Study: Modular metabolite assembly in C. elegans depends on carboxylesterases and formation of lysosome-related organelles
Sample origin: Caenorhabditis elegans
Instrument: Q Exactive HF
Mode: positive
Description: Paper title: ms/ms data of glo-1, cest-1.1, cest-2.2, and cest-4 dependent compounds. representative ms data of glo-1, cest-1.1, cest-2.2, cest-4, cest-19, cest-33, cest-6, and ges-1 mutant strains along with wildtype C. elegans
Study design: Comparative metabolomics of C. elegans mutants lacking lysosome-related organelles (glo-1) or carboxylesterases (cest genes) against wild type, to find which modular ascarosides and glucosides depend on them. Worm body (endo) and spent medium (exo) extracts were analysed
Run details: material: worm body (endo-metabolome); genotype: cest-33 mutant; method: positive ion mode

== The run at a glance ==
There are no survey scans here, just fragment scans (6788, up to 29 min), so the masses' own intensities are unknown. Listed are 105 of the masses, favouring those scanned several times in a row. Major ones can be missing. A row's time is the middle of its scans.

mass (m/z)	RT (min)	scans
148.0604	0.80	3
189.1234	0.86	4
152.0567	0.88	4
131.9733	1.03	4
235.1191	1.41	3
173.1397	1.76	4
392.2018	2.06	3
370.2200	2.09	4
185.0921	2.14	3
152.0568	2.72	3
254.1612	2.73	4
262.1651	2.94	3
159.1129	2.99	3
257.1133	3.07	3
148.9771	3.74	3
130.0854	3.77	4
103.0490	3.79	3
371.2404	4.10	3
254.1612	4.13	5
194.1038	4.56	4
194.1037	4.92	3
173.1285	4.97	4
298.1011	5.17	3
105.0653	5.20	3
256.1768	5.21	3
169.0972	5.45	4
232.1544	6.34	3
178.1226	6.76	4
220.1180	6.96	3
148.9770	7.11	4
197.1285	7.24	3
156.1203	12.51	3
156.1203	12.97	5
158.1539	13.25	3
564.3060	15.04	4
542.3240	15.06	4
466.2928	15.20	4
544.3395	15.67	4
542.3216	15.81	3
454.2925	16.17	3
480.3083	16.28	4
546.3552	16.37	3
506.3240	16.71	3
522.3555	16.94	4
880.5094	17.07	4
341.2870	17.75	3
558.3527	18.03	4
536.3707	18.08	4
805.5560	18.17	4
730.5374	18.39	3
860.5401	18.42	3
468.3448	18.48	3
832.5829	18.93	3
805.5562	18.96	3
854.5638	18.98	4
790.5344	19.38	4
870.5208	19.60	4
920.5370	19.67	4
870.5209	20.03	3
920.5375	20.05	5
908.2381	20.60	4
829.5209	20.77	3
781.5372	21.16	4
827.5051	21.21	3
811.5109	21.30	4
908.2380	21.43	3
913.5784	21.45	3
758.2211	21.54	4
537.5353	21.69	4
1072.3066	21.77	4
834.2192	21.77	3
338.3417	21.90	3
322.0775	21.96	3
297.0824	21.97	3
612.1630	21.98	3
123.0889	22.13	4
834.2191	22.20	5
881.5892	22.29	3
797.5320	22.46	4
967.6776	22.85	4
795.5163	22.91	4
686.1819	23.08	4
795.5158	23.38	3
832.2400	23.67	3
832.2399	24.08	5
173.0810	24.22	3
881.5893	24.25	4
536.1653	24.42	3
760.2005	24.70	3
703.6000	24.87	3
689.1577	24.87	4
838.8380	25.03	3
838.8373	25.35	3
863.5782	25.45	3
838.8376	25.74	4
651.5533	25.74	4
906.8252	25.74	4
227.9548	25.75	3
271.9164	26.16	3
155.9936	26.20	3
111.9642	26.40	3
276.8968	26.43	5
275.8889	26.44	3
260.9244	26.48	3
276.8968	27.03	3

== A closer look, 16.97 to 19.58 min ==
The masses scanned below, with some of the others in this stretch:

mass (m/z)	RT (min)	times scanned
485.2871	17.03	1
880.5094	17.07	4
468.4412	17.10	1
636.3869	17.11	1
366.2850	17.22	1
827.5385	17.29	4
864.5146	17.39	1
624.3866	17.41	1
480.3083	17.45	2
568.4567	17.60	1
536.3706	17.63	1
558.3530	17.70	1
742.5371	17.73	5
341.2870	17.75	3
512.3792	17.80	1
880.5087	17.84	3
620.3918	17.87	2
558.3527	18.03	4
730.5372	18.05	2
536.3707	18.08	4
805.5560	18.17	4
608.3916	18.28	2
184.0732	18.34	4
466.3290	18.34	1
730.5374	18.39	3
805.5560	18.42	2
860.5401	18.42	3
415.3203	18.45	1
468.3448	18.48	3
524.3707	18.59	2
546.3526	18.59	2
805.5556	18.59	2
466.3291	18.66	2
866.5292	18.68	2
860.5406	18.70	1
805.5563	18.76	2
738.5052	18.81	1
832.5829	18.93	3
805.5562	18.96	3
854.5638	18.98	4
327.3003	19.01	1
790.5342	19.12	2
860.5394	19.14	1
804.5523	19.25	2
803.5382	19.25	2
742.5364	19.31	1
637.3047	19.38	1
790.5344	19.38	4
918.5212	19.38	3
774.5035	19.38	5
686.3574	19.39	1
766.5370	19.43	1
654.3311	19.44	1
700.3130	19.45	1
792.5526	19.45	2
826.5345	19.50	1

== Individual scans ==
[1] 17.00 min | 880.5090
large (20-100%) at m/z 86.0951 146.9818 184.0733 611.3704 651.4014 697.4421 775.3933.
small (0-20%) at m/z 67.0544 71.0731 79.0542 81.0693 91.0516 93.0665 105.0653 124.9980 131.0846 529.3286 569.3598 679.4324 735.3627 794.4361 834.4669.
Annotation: Fragments with one fitting formula: 131.0846 C10H11+, 105.0653 C3H9N2O2+, 81.0693 C6H9+.

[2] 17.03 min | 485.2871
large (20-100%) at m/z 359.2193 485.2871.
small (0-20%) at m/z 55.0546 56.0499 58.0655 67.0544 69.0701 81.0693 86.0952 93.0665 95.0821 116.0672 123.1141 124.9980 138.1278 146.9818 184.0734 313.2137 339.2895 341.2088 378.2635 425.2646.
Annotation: Fragments with one fitting formula: 81.0693 C6H9+.

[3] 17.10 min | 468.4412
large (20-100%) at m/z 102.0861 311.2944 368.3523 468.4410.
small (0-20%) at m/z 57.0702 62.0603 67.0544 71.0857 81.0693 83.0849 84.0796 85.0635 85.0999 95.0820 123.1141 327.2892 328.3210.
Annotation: Fragments with one fitting formula: 83.0849 C6H11+, 81.0693 C6H9+.

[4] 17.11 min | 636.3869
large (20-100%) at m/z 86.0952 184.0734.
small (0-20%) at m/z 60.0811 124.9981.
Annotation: Best ion formula, uncertain: C31H59NO10P+. This spectrum alone may not be enough to confirm it.

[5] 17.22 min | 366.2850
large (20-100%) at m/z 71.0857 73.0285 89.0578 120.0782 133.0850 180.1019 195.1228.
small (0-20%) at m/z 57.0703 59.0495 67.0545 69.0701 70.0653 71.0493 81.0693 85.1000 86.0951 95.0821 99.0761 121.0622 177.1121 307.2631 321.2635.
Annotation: Best ion formula, uncertain: C18H40NO6+. (p = 0.84).
Peak assignments:
133.0850 = C6H13O3+
86.0951 = C5H12N+
85.1000 = C6H13+
81.0693 = C6H9+
73.0285 = C3H5O2+
71.0857 = C5H11+
71.0493 = C4H7O+
70.0653 = C4H8N+
69.0701 = C5H9+
67.0545 = C5H7+
59.0495 = C3H7O+
57.0703 = C4H9+

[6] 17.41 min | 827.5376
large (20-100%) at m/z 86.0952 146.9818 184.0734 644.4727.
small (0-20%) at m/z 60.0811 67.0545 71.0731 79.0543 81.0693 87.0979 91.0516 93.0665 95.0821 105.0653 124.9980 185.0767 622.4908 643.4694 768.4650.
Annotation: Probably PC 38:7, C46H78NO8P, as [M+Na]+. The selected precursor is its M+1 isotope peak. (p = 0.73)

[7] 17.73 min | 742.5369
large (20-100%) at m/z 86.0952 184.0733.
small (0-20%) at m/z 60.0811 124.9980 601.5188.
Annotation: Formula only (level 4): ion C41H77NO8P+; adduct uncertain.
Peak assignments:
124.9980 = C2H6O4P+
86.0952 = C5H12N+
60.0811 = C3H10N+

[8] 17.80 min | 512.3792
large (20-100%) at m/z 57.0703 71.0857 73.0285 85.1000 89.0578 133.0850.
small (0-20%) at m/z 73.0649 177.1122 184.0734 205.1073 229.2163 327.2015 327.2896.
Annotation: Ion C25H54NO9+, likely [M+NH4]+ of C25H50O9; structure open. (p = 0.90). Class: Carboxylic acids and derivatives.
Chance of each structure for C25H50O9 [M+NH4]+:
CCCCCCCCCCOCCOCCOCCOCCOCCOCCOCCOC=O (in silico) 16%
something else 84%
Peak assignments:
133.0850 = C6H13O3+
85.1000 = C6H13+
73.0649 = C4H9O+
73.0285 = C3H5O2+
71.0857 = C5H11+
57.0703 = C4H9+

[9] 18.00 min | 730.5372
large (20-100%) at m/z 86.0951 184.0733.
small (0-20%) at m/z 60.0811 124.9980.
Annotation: Level 3: PC 32:2 | C40H76NO8P | [M+H]+.
Peak assignments:
124.9980 = C2H6O4P+
86.0951 = C5H12N+
60.0811 = C3H10N+

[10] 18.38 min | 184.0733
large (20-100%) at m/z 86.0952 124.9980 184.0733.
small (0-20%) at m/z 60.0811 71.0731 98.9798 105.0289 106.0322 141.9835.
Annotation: Ion formula C5H15NO4P+; adduct and structure open. Possibly formed in the source. (p = 0.96).
Peak assignments:
184.0733 = C5H15NO4P+ (precursor)
124.9980 = C2H6O4P+ loss of C3H9N
86.0952 = C5H12N+ loss of H3PO4
60.0811 = C3H10N+

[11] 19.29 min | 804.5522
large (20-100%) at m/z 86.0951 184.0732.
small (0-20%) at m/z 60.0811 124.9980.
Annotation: Best ion formula, uncertain: C46H79NO8P+. This ion alone may not settle the call.

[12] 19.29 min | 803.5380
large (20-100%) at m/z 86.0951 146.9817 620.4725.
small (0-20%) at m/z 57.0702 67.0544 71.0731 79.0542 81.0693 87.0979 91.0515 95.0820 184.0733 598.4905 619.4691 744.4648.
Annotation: Probably PC 36:5, C44H78NO8P, as [M+Na]+. The selected precursor is its M+1 isotope peak. (p = 0.80)

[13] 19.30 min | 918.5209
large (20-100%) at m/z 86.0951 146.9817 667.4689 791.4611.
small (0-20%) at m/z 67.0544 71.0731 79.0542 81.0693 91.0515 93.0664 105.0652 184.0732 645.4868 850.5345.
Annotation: Fragments with one fitting formula: 105.0652 C3H9N2O2+, 79.0542 C6H7+.

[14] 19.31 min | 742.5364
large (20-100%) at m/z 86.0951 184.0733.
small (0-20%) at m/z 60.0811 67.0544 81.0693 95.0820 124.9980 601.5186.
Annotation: Ion formula C41H77NO8P+; adduct and structure open. This scan alone may not settle the call.

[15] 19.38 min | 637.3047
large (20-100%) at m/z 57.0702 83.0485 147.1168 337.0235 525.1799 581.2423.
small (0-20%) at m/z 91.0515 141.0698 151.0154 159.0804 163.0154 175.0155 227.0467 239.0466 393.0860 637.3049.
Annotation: Best ion formula, uncertain: C33H51O8P2+. This ion alone may not settle the call.

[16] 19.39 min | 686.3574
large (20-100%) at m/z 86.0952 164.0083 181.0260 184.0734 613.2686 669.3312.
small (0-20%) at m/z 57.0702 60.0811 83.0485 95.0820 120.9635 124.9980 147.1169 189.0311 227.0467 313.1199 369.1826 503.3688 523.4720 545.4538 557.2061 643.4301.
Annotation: Best ion formula, uncertain: C34H58NO9P2+. This ion alone may not settle the call.

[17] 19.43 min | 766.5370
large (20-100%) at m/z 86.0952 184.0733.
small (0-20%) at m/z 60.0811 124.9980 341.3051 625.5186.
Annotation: Ion formula C43H77NO8P+; adduct and structure open. This scan alone may not settle the call.

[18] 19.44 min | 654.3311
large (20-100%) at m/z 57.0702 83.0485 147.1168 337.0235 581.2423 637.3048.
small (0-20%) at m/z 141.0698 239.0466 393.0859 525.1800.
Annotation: Best ion formula, uncertain: C33H54NO8P2+.

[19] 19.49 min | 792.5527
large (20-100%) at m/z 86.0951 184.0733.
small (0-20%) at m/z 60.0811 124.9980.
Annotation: Ion formula C45H79NO8P+; adduct and structure open. This ion alone may not settle the call.

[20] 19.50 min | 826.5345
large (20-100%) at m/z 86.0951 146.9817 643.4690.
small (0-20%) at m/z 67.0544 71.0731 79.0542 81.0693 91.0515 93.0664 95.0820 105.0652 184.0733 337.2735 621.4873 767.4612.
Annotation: Ion C46H78NNaO8P+, likely [M+Na]+ of C46H78NO8P; structure open. (p = 0.82). Class: Glycerophospholipids.
Peak assignments:
643.4690 = C43H63O4+
146.9817 = C2H5NaO4P+
86.0951 = C5H12N+
81.0693 = C6H9+
79.0542 = C6H7+
67.0544 = C5H7+

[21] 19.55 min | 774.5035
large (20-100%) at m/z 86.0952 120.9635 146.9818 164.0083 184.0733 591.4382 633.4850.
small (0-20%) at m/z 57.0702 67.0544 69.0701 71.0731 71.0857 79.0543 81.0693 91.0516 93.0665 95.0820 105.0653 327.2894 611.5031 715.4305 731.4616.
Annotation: Best ion formula, uncertain: C42H74NNaO8P+. (p = 0.59).
Peak assignments:
633.4850 = C38H68NO4P+•
591.4382 = C39H59O4+
86.0952 = C5H12N+
81.0693 = C6H9+
79.0543 = C6H7+
71.0857 = C5H11+
69.0701 = C5H9+
67.0544 = C5H7+
57.0702 = C4H9+

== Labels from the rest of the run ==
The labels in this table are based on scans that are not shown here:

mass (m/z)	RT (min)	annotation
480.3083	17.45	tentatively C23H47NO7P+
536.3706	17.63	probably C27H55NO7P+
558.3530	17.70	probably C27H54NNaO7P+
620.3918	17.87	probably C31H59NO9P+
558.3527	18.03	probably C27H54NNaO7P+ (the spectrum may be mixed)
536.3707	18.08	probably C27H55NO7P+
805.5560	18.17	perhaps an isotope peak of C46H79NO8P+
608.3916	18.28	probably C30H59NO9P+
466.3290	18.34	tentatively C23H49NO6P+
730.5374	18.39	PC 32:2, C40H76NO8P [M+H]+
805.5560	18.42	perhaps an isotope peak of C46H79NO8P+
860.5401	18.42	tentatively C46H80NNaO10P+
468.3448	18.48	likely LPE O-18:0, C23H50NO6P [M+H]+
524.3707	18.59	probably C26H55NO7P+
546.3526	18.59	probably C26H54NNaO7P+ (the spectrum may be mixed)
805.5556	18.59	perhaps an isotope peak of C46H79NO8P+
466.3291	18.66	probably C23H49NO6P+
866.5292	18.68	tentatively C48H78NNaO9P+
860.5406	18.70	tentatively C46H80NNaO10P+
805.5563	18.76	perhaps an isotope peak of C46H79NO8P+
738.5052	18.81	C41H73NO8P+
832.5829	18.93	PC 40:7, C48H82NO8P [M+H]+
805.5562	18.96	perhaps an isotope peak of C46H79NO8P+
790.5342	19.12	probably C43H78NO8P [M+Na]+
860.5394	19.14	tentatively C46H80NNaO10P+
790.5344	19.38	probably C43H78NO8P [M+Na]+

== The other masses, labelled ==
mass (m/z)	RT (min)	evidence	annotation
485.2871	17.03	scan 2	not assigned
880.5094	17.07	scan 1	not assigned
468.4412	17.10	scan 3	not assigned
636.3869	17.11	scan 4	tentatively C31H59NO10P+
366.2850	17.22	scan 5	tentatively C18H40NO6+
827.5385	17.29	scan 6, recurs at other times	perhaps an isotope peak of C46H78NNaO8P+ (perhaps background, or a peak's tail)
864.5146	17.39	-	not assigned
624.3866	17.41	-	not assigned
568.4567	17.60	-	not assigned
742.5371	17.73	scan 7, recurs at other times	C41H77NO8P+ (perhaps background, or a peak's tail)
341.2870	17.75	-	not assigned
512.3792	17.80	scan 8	probably C25H50O9 [M+NH4]+
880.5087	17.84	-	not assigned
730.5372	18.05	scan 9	PC 32:2, C40H76NO8P [M+H]+
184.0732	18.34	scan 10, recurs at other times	probably C5H15NO4P+ (perhaps background, or a peak's tail)
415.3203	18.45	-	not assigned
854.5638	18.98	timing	probably [M+Na]+ of the molecule that gives 832.5829 (PC 40:7)
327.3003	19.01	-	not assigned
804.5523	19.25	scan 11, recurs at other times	tentatively C46H79NO8P+ (perhaps background, or a peak's tail)
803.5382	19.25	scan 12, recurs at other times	perhaps an isotope peak of C44H78NNaO8P+ (perhaps background, or a peak's tail)
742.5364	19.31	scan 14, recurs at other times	probably C41H77NO8P+ (perhaps background, or a peak's tail)
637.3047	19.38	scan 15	tentatively C33H51O8P2+
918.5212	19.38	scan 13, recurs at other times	not assigned (perhaps background, or a peak's tail)
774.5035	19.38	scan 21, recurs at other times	tentatively C42H74NNaO8P+ (perhaps background, or a peak's tail)
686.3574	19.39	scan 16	tentatively C34H58NO9P2+
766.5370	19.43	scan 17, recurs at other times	probably C43H77NO8P+ (perhaps background, or a peak's tail)
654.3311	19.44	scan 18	tentatively C33H54NO8P2+
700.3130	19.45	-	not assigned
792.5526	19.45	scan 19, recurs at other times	probably C45H79NO8P+ (perhaps background, or a peak's tail)
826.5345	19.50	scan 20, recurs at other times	probably C46H78NO8P [M+Na]+ (perhaps background, or a peak's tail)

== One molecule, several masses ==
- At 18.93 min, 2 masses probably come from one molecule, PC 40:7 (C48H82NO8P): 832.5829 [M+H]+ and 854.5638 [M+Na]+.